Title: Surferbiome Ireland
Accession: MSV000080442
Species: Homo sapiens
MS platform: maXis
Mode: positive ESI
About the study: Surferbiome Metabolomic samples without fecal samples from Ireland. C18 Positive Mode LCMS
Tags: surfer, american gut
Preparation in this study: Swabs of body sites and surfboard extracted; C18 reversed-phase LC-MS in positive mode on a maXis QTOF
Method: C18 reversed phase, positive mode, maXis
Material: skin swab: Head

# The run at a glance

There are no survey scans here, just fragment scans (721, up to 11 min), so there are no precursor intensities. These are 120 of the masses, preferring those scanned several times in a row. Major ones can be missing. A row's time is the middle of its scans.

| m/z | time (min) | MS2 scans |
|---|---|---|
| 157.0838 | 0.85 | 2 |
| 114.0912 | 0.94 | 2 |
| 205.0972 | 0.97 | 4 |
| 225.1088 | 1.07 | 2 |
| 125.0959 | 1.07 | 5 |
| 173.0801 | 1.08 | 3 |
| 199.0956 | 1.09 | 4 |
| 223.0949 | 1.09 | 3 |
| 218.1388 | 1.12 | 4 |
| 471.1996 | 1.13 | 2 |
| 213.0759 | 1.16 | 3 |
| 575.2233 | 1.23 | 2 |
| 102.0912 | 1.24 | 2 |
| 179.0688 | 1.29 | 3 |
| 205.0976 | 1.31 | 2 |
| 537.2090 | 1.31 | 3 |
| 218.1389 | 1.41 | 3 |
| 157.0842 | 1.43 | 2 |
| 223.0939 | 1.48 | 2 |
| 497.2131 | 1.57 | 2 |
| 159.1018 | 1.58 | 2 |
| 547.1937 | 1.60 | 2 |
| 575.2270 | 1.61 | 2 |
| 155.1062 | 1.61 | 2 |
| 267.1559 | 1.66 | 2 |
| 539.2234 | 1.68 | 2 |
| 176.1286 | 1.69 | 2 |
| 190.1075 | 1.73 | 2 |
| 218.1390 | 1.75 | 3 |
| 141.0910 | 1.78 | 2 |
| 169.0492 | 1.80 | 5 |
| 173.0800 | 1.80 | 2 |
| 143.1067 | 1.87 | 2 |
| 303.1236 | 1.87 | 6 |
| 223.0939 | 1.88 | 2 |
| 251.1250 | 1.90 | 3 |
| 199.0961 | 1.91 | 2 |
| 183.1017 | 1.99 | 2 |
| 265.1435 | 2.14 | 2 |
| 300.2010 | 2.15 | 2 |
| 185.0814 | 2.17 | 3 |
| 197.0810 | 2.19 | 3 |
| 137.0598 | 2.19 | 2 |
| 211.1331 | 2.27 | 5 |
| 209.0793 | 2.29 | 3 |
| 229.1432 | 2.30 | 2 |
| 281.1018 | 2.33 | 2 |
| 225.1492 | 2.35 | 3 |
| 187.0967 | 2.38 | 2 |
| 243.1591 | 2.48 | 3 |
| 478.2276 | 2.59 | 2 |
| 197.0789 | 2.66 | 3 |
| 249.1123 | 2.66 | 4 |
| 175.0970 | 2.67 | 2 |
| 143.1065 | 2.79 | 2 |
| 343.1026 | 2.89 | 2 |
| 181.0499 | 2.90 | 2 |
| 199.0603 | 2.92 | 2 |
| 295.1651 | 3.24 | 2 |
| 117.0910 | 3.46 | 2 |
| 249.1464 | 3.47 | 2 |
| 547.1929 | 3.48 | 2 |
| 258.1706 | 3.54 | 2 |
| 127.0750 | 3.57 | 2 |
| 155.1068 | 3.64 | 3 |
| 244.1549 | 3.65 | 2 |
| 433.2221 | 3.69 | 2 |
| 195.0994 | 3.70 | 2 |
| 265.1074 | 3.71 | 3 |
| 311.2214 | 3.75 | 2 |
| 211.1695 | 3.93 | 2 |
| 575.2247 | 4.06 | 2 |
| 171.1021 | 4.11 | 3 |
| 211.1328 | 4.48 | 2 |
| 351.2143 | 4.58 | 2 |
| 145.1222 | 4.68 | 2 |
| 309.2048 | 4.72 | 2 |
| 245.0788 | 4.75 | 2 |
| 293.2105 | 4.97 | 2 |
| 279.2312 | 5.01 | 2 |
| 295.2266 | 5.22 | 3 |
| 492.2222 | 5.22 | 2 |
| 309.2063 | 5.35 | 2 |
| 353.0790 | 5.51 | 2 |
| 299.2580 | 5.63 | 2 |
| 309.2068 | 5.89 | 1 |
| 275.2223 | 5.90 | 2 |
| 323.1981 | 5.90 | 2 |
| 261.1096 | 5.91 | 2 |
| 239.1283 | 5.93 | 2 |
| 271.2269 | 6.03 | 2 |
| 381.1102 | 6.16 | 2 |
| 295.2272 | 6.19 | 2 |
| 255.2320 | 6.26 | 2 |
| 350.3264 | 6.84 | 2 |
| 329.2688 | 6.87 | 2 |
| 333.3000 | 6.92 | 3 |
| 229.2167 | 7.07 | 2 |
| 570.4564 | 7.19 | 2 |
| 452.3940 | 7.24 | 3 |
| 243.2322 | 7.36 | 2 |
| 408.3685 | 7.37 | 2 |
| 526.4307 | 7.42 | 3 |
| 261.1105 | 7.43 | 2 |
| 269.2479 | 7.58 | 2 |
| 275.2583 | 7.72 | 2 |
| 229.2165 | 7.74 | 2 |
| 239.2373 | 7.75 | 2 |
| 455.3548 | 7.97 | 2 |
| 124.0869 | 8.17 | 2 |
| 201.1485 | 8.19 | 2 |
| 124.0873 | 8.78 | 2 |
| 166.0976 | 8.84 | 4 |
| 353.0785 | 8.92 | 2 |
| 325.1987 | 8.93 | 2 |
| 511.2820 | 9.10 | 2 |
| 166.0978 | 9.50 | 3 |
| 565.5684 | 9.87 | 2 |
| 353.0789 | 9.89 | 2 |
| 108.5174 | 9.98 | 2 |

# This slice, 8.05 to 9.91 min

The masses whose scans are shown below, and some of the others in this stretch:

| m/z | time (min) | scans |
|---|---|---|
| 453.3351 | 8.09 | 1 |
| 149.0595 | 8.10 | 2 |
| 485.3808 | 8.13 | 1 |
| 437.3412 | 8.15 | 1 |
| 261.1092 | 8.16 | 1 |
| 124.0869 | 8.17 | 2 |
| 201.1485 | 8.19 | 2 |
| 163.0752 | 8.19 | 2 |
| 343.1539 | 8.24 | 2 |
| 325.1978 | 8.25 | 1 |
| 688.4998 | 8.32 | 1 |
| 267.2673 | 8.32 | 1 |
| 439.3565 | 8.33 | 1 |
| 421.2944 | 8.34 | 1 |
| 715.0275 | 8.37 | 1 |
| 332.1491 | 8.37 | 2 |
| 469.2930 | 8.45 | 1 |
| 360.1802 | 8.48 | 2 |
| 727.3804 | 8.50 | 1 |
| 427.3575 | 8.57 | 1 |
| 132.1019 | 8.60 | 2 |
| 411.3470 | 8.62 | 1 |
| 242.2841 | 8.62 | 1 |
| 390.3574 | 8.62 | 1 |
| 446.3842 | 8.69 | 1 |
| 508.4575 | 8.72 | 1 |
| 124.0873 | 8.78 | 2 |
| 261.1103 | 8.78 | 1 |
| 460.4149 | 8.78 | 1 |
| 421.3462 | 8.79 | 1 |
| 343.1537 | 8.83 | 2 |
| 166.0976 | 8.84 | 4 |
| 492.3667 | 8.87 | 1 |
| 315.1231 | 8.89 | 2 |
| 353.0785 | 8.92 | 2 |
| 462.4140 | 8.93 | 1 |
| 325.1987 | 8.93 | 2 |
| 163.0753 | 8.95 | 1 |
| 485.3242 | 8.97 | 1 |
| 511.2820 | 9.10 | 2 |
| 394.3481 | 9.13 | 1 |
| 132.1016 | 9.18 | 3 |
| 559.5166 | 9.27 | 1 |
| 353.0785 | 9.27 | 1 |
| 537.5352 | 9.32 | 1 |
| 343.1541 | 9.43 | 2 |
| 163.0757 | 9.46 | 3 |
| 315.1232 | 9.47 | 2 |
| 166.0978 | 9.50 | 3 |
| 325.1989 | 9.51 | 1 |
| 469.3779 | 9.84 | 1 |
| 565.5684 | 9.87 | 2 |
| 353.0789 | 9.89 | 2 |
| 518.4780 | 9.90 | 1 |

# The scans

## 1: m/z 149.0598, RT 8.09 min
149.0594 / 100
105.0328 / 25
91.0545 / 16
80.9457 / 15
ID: C9H9O2+; most likely C9H8O2 as [M+H]+. No structure assigned.
Peak formulas, by exact mass:
- 91.0545 C7H7+ loss of C2H2O2
- 105.0328 C7H5O+ loss of C2H4O
- 149.0594 C9H9O2+ precursor
Chance of each structure for C9H8O2 [M+H]+:
- Vinyl benzoate, C=COC(=O)c1ccccc1: 25%
- 4a,8a-dihydrochromen-4-one, O=C1C=COC2C=CC=CC12: 8%
- 1-cyclohexa-1,5-dien-3-yn-1-yloxypropan-2-one, CC(=O)COc1cc#ccc1: 4%
- other: 63%

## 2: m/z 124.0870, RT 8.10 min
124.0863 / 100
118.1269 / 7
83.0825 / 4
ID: Best ion formula, uncertain: C6H10N3+. This scan alone may not settle the call.

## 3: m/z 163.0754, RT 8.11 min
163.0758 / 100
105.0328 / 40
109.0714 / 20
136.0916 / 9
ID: C10H11O2+; most likely C10H10O2 as [M+H]+. No structure assigned.
Peak formulas, by exact mass:
- 105.0328 C7H5O+ loss of C3H6O
- 163.0758 C10H11O2+ precursor
Chance of each structure for C10H10O2 [M+H]+:
- Benzoylacetone, CC(=O)CC(=O)c1ccccc1: 25%
- Allyl benzoate, C=CCOC(=O)c1ccccc1: 13%
- [6-(2-methoxyethenyl)cyclohexa-2,4-dien-1-ylidene]methanone, COC=CC1C=CC=CC1=C=O: 9%
- other: 53%

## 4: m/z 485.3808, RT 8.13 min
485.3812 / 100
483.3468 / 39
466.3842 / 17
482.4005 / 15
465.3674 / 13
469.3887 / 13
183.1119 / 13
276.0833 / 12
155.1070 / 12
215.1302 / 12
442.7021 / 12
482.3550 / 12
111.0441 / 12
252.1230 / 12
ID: Best ion formula, uncertain: C26H54NaO6+. Another ion of the same compound would help confirm this. Much of the strong signal is not assigned to this ion.

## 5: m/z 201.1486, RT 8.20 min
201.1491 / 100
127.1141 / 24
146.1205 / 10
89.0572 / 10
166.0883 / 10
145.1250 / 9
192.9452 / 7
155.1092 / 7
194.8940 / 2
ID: Best ion formula, uncertain: C11H21O3+. This scan alone may not settle the call.

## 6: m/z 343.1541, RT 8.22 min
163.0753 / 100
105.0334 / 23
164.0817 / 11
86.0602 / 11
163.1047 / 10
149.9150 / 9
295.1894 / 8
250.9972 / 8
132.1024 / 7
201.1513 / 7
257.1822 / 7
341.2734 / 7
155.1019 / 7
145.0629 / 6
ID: [M+H]+ of C20H22O5; best candidate, uncertain: Di(propylene glycol) dibenzoate, CC(COCC(C)OC(=O)c1ccccc1)OC(=O)c1ccccc1.
Peak formulas, by exact mass:
- 105.0334 C7H5O+
- 163.0753 C10H11O2+ loss of C10H12O3
Chance of each structure for C20H22O5 [M+H]+:
- Di(propylene glycol) dibenzoate, CC(COCC(C)OC(=O)c1ccccc1)OC(=O)c1ccccc1: 54%
- 2-(2-benzoyloxypropoxy)propyl benzoate, CC(COC(=O)c1ccccc1)OCC(C)OC(=O)c1ccccc1: 8%
- 3-(3-benzoyloxypropoxy)propyl benzoate, O=C(OCCCOCCCOC(=O)c1ccccc1)c1ccccc1: 6%
- other: 32%

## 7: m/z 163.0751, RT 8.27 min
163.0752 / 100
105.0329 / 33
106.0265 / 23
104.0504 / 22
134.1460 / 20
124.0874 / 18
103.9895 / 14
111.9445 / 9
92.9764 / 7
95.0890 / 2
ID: Best ion formula, uncertain: C10H11O2+. May be an in-source fragment.

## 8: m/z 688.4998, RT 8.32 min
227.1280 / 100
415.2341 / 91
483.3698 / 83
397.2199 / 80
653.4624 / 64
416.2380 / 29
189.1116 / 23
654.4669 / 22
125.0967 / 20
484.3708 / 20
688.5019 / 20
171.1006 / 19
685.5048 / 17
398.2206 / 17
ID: Best ion formula, uncertain: C37H70NO10+.
Peak formulas, by exact mass:
- 125.0967 C8H13O+
- 171.1006 C9H15O3+
- 189.1116 C9H17O4+
- 227.1280 C12H19O4+
- 415.2341 C21H35O8+
- 483.3698 C28H51O6+
- 653.4624 C37H65O9+ loss of H2O + NH3
- 688.5019 C37H70NO10+ precursor

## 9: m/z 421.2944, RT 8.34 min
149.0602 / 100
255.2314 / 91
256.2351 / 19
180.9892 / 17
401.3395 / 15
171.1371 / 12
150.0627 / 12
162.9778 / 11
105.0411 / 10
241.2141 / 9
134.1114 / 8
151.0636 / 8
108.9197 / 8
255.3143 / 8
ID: Best ion formula, uncertain: C25H41O5+. This scan alone may not settle the call.
Peak formulas, by exact mass:
- 149.0602 C9H9O2+
- 171.1371 C10H19O2+
- 255.2314 C16H31O2+ loss of C9H10O3

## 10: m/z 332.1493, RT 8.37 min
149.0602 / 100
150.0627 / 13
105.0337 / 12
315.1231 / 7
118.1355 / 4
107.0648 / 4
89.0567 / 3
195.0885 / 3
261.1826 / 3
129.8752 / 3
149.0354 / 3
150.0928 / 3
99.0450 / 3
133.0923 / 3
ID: Best ion formula, uncertain: C18H22NO5+. This scan alone may not settle the call.
Peak formulas, by exact mass:
- 105.0337 C7H5O+
- 149.0602 C9H9O2+ loss of C9H13NO3
- 315.1231 C18H19O5+ loss of NH3

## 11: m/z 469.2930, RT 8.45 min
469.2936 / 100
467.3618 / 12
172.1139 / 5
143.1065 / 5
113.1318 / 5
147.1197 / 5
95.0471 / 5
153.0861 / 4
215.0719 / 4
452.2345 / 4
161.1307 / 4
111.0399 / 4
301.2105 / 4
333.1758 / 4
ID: The ion is C27H42NaO5+. Another ion of the same compound would help confirm this.

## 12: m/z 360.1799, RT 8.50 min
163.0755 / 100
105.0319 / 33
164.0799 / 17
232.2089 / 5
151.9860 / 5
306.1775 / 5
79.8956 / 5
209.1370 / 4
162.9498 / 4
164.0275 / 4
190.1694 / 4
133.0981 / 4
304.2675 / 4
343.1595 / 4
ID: The ion is C20H26NO5+. This scan alone may not settle the call.
Peak formulas, by exact mass:
- 163.0755 C10H11O2+ loss of C10H15NO3

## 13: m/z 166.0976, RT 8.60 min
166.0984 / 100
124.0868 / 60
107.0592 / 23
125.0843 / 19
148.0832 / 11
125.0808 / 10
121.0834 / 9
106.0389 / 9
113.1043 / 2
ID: C8H12N3O+; most likely C8H11N3O as [M+H]+. No structure assigned. This scan alone may not settle the call.
Peak formulas, by exact mass:
- 124.0868 C6H10N3+ loss of C2H2O
- 166.0984 C8H12N3O+ precursor
Chance of each structure for C8H11N3O [M+H]+:
- N-(2,5-dimethylpyrimidin-4-yl)acetamide, CC(=O)Nc1nc(C)ncc1C (in silico): 7%
- CC(=O)Nc1cnc(C)nc1C (in silico): 3%
- CC(=O)Nc1nc(C)cnc1C (in silico): 3%
- other: 87%

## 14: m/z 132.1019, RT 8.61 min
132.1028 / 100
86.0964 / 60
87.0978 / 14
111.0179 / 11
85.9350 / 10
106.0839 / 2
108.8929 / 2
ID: C6H14NO2+; most likely C6H13NO2 as [M+H]+. No structure assigned. Class: Carboxylic acids and derivatives. This scan alone may not settle the call.
Peak formulas, by exact mass:
- 86.0964 C5H12N+ loss of CH2O2
- 132.1028 C6H14NO2+ precursor
Chance of each structure for C6H13NO2 [M+H]+:
- Leucine, CC(C)CC(N)C(=O)O: 45%
- Isoleucine, CCC(C)C(N)C(=O)O: 9%
- other: 46%

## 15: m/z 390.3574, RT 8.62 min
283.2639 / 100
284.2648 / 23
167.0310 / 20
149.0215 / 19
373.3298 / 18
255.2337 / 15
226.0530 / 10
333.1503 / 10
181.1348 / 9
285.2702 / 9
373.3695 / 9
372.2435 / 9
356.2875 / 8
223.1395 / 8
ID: Losses from the precursor: NH3 to 373.3298. No formula scored well. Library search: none.

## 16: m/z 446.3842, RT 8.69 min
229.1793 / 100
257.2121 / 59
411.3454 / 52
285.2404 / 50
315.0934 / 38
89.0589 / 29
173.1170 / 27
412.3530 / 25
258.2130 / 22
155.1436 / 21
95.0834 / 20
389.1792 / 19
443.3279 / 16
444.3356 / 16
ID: C25H52NO5+; most likely C25H48O5 as [M+NH4]+. No structure assigned. Class: Glycerolipids.
Peak formulas, by exact mass:
- 155.1436 C10H19O+
- 173.1170 C9H17O3+
- 229.1793 C13H25O3+
- 257.2121 C15H29O3+ loss of C10H23NO2
- 411.3454 C25H47O4+ loss of H2O + NH3

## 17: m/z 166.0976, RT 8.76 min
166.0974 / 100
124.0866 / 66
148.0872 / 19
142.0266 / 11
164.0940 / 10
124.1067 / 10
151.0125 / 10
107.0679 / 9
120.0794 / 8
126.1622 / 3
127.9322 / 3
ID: Best ion formula, uncertain: C8H12N3O+.
Peak formulas, by exact mass:
- 124.0866 C6H10N3+ loss of C2H2O
- 148.0872 C8H10N3+ loss of H2O
- 166.0974 C8H12N3O+ precursor
Chance of each structure for C8H11N3O [M+H]+:
- CC(=O)Nc1ccc(C)c(N)n1 (in silico): 6%
- CC(=O)Nc1nc(N)ccc1C (in silico): 3%
- CC(=O)Nc1cc(C)cc(N)n1 (in silico): 3%
- other: 88%

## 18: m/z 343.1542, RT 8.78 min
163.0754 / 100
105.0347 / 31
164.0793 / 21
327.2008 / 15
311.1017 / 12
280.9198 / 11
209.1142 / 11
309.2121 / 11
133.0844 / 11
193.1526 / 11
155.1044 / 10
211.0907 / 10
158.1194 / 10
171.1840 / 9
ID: Likely Di(propylene glycol) dibenzoate, CC(COCC(C)OC(=O)c1ccccc1)OC(=O)c1ccccc1 or a close isomer (C20H22O5, [M+H]+).

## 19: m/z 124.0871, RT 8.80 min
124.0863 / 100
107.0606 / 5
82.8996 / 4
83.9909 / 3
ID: C6H10N3+; most likely C6H9N3 as [M+H]+. No structure assigned.

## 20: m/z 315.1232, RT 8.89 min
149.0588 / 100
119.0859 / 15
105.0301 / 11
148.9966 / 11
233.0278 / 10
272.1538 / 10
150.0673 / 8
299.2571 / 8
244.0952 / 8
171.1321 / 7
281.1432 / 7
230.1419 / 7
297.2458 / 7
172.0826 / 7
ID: Best ion formula, uncertain: C18H19O5+.
Peak formulas, by exact mass:
- 119.0859 C9H11+ loss of C9H8O5
- 149.0588 C9H9O2+ loss of C9H10O3
Chance of each structure for C18H18O5 [M+H]+:
- Diethylene glycol dibenzoate, O=C(OCCOCCOC(=O)c1ccccc1)c1ccccc1: 42%
- other: 58%

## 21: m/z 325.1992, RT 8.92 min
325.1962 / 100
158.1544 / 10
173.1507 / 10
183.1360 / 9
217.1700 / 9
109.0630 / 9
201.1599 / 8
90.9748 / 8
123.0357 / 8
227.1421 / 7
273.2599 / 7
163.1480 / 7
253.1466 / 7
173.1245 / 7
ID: Best ion formula, uncertain: C16H30NaO5+. This scan alone may not settle the call.

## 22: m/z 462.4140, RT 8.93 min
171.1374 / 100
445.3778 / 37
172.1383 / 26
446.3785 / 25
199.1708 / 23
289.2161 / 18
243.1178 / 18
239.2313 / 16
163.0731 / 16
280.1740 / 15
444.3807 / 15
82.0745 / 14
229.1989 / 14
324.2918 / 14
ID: No formula scored well. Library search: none.

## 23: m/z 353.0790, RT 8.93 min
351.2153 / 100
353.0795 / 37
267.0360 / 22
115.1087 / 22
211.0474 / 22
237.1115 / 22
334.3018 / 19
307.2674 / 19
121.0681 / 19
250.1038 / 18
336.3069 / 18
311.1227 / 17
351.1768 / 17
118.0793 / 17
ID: Best ion formula, uncertain: C18H18KO5+. Another ion of the same compound would help confirm this. Much of the strong signal is not assigned to this ion.

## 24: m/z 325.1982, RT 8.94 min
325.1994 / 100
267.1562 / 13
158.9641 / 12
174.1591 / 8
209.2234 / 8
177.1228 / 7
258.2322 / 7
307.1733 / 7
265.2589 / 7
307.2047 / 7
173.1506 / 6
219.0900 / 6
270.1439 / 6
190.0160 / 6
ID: Low-mass fragments fit 174.1591 C8H20N3O+. No formula scored well. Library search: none.

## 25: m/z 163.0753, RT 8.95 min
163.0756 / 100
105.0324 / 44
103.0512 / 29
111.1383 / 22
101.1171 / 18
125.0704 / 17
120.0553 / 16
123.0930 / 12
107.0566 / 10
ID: The ion is C10H11O2+. This scan alone may not settle the call.

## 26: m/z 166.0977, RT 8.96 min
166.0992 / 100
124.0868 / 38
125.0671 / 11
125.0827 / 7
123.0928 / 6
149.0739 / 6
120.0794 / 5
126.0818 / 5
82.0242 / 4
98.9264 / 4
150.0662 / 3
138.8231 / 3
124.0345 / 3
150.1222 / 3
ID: Losses from the precursor: C2H2O to 124.0868. Formula candidates: C8H12N3O+ 0.50. Top candidate: [M+H]+ of C8H11N3O. Under C8H12N3O+: fragments: 150.0662 C7H8N3O+, 124.0868 C6H10N3+. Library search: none.

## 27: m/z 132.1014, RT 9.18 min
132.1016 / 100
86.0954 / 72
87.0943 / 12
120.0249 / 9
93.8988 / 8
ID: The ion is C6H14NO2+. This scan alone may not settle the call.

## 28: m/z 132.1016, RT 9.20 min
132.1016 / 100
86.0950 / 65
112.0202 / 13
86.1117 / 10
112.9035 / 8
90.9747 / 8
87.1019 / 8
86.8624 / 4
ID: The ion is C6H14NO2+. This scan alone may not settle the call.

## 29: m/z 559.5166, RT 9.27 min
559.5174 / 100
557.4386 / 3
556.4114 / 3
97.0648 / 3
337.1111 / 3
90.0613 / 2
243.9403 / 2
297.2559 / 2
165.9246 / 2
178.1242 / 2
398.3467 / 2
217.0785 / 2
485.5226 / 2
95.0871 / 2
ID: The ion is C34H68N2NaO2+. Another ion of the same compound would help confirm this.

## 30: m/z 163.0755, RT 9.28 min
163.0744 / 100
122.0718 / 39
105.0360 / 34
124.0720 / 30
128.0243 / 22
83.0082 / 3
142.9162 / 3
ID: C10H11O2+; most likely C10H10O2 as [M+H]+. No structure assigned.

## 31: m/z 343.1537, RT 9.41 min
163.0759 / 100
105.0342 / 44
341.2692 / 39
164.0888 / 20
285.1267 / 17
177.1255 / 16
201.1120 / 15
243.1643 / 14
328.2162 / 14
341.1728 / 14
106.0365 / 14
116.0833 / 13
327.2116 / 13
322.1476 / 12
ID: Likely Di(propylene glycol) dibenzoate, CC(COCC(C)OC(=O)c1ccccc1)OC(=O)c1ccccc1 or a close isomer (C20H22O5, [M+H]+).

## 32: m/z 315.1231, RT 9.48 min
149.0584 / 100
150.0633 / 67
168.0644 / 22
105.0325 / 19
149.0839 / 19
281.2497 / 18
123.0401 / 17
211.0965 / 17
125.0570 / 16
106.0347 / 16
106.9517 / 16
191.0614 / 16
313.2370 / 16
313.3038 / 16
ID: C18H19O5+; most likely C18H18O5 as [M+H]+. No structure assigned. Much of the strong signal is not assigned to this ion.

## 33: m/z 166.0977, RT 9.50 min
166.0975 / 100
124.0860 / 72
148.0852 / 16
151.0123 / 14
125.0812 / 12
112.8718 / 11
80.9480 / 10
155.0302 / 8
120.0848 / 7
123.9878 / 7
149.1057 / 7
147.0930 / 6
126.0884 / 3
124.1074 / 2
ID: The ion is C8H12N3O+. This scan alone may not settle the call.

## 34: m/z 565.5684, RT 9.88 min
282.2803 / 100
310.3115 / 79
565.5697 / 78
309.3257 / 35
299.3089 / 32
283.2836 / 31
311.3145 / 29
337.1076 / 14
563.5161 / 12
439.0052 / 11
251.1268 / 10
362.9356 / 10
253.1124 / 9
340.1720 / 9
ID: Best ion formula, uncertain: C36H73N2O2+.
Peak formulas, by exact mass:
- 282.2803 C18H36NO+
- 309.3257 C20H41N2+
- 310.3115 C20H40NO+
- 565.5697 C36H73N2O2+ precursor
Chance of each structure for C36H72N2O2 [M+H]+:
- N-[2-(hexadecanoylamino)ethyl]octadecanamide, CCCCCCCCCCCCCCCCCC(=O)NCCNC(=O)CCCCCCCCCCCCCCC: 30%
- N-[4-(hexadecanoylamino)butyl]hexadecanamide, CCCCCCCCCCCCCCCC(=O)NCCCCNC(=O)CCCCCCCCCCCCCCC: 10%
- other: 60%

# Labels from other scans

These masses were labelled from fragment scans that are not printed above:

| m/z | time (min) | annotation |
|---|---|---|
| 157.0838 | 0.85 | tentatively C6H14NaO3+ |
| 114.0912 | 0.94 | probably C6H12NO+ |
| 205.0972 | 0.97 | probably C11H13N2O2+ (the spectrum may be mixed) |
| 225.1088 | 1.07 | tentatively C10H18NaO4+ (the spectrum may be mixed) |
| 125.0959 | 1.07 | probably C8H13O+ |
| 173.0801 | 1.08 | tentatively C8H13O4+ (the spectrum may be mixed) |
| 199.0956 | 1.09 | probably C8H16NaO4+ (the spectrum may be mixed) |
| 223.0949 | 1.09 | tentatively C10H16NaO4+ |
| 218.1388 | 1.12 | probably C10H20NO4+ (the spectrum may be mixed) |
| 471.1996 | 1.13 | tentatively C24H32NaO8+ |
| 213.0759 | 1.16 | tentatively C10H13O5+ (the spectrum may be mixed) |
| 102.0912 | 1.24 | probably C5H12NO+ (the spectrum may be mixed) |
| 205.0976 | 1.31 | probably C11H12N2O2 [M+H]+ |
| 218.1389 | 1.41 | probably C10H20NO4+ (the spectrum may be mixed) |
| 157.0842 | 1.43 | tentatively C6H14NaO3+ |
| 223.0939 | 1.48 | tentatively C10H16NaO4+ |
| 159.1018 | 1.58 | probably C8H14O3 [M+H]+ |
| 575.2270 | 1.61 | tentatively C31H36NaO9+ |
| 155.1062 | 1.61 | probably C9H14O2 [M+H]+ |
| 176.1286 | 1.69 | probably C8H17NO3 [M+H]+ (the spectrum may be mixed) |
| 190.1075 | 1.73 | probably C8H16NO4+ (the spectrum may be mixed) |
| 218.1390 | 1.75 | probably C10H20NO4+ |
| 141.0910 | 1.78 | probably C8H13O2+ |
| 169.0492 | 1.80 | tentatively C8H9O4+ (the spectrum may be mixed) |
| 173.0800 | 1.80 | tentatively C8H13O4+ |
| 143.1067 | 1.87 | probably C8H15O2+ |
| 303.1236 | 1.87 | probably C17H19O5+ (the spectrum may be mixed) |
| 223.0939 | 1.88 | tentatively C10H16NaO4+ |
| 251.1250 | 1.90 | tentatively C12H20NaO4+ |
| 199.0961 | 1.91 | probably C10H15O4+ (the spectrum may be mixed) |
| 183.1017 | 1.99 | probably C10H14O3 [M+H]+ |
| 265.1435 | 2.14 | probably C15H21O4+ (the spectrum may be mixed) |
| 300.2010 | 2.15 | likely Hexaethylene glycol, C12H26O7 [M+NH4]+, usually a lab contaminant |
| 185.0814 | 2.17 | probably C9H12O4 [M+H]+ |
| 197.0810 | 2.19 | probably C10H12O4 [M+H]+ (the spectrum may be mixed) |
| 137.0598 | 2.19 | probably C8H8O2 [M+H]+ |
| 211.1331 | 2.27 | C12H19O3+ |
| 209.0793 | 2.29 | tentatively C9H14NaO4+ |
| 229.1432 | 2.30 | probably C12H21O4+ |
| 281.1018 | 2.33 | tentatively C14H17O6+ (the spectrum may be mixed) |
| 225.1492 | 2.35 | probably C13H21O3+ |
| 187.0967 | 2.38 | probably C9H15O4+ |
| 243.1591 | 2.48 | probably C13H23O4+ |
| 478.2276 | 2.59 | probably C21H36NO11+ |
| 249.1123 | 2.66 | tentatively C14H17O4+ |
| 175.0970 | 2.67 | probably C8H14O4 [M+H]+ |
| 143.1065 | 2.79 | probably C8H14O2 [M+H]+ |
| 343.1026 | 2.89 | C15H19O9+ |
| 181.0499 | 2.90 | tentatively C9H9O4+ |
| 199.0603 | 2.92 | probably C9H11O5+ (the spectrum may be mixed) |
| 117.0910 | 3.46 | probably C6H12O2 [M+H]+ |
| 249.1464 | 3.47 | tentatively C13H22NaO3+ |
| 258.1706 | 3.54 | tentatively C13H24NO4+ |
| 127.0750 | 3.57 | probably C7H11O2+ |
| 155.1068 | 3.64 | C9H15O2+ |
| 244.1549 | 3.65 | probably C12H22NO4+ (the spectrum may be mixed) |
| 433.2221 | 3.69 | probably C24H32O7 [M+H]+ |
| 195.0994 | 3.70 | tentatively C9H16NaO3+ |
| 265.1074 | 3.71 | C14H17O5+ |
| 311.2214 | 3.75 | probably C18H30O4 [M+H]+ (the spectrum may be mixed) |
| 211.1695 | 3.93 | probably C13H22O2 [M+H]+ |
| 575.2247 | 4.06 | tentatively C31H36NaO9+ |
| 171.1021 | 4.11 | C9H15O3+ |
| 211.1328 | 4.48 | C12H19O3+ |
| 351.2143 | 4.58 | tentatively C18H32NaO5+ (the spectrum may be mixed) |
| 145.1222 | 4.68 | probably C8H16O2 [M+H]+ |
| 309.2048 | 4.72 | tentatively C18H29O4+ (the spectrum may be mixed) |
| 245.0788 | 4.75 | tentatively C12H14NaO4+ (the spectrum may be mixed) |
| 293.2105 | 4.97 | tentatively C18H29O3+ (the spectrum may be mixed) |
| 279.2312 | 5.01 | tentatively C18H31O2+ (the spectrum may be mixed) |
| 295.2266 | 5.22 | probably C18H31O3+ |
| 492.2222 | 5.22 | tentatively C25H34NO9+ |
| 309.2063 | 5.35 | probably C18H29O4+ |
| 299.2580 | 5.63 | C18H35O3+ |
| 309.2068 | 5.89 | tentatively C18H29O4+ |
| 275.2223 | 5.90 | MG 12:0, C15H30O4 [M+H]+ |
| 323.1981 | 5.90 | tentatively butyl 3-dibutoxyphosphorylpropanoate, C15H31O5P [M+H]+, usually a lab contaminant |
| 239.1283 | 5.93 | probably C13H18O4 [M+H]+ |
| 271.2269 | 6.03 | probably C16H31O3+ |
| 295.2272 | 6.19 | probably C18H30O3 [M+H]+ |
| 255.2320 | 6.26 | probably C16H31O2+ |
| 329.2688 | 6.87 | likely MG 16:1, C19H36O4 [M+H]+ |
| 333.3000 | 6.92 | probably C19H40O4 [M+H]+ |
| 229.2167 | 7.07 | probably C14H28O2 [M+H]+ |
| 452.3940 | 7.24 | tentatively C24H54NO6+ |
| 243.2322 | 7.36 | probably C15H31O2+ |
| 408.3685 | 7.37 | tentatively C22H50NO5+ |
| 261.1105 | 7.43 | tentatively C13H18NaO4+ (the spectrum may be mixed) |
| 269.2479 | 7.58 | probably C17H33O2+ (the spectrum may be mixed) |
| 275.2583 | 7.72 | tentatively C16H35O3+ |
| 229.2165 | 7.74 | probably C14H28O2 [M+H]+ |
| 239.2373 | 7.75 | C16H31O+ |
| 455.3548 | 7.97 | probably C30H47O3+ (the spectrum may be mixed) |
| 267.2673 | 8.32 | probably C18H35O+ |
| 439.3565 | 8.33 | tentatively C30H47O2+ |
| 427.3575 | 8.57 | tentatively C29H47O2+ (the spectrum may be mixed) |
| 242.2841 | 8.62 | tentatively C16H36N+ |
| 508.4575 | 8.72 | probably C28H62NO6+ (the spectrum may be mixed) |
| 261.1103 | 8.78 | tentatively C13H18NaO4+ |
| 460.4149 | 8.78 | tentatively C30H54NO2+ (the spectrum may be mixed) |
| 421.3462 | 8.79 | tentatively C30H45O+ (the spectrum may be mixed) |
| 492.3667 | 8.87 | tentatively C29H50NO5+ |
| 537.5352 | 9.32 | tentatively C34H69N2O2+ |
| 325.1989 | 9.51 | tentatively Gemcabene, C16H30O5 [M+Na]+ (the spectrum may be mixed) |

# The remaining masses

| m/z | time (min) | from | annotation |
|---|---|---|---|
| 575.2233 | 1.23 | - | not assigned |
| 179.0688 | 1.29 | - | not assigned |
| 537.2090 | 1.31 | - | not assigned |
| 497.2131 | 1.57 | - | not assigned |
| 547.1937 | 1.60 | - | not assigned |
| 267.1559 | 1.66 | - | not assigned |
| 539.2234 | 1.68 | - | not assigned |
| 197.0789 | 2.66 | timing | probably [M+Na]+ of the molecule that gives 175.0970 (C8H14O4) |
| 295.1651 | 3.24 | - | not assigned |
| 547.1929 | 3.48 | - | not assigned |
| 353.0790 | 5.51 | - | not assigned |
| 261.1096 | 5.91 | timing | probably [M+Na]+ of the molecule that gives 239.1283 (C13H18O4) |
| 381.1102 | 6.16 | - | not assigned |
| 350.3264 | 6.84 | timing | probably [M+NH4]+ of the molecule that gives 333.3000 (C19H40O4) |
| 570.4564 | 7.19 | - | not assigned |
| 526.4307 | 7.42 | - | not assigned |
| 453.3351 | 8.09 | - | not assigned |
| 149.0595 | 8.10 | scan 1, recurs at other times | probably C9H8O2 [M+H]+ (perhaps background, or a peak's tail) |
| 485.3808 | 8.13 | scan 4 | tentatively C26H54NaO6+ (the spectrum may be mixed) |
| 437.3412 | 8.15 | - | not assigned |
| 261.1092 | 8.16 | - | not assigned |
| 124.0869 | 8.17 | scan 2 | tentatively C6H10N3+ |
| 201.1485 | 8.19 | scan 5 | tentatively C11H21O3+ |
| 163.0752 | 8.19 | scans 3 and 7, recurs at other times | probably C10H10O2 [M+H]+ (perhaps background, or a peak's tail) |
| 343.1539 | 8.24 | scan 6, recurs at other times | tentatively Di(propylene glycol) dibenzoate, C20H22O5 [M+H]+, usually a lab contaminant (perhaps background, or a peak's tail) |
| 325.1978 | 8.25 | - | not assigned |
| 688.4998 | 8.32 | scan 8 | tentatively C37H70NO10+ |
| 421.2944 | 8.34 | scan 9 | tentatively C25H41O5+ |
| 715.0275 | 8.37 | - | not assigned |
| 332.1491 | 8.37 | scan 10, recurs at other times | tentatively C18H22NO5+ (perhaps background, or a peak's tail) |
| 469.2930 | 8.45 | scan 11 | probably C27H42NaO5+ |
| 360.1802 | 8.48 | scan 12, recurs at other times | probably C20H26NO5+ (perhaps background, or a peak's tail) |
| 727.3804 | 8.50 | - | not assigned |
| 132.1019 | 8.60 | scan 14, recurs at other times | probably C6H13NO2 [M+H]+ (perhaps background, or a peak's tail) |
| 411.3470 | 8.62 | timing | probably [M+H-H2O]+ of the molecule that gives 446.3842 (C25H48O5) |
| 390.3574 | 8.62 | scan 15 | not assigned |
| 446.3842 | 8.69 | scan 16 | probably C25H48O5 [M+NH4]+ |
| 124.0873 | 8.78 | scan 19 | probably C6H9N3 [M+H]+ |
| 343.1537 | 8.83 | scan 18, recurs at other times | likely Di(propylene glycol) dibenzoate or an isomer, C20H22O5 [M+H]+, usually a lab contaminant (perhaps background, or a peak's tail) |
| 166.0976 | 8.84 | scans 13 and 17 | probably C8H11N3O [M+H]+ |
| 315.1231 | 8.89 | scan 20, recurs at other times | tentatively C18H19O5+ (perhaps background, or a peak's tail) |
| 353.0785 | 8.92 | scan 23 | tentatively C18H18KO5+ (the spectrum may be mixed) |
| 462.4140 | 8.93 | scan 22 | not assigned |
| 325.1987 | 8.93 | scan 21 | tentatively C16H30NaO5+ |
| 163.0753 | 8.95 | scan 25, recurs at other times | probably C10H11O2+ (perhaps background, or a peak's tail) |
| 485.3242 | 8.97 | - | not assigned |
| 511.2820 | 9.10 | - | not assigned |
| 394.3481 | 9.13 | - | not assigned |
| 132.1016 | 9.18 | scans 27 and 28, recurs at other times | probably C6H14NO2+ (perhaps background, or a peak's tail) |
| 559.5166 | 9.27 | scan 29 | probably C34H68N2NaO2+ |
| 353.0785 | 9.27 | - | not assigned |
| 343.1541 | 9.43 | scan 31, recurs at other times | likely Di(propylene glycol) dibenzoate or an isomer, C20H22O5 [M+H]+, usually a lab contaminant (perhaps background, or a peak's tail) |
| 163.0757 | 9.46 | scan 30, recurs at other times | probably C10H10O2 [M+H]+ (perhaps background, or a peak's tail) |
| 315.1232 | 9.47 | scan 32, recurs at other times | probably C18H18O5 [M+H]+ (the spectrum may be mixed) (perhaps background, or a peak's tail) |
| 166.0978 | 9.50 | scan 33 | probably C8H12N3O+ |
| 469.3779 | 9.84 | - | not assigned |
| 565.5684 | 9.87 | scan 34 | tentatively C36H73N2O2+ |
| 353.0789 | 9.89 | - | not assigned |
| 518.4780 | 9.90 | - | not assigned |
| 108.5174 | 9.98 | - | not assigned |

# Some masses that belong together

- At 2.67 min, 2 masses probably come from one molecule, C8H14O4: 175.0970 [M+H]+ and 197.0789 [M+Na]+.
- At 5.93 min, 2 masses probably come from one molecule, C13H18O4: 239.1283 [M+H]+ and 261.1096 [M+Na]+.
- At 6.92 min, 2 masses probably come from one molecule, C19H40O4: 333.3000 [M+H]+ and 350.3264 [M+NH4]+.
- At 8.69 min, 2 masses probably come from one molecule, C25H48O5: 446.3842 [M+NH4]+ and 411.3470 [M+H-H2O]+.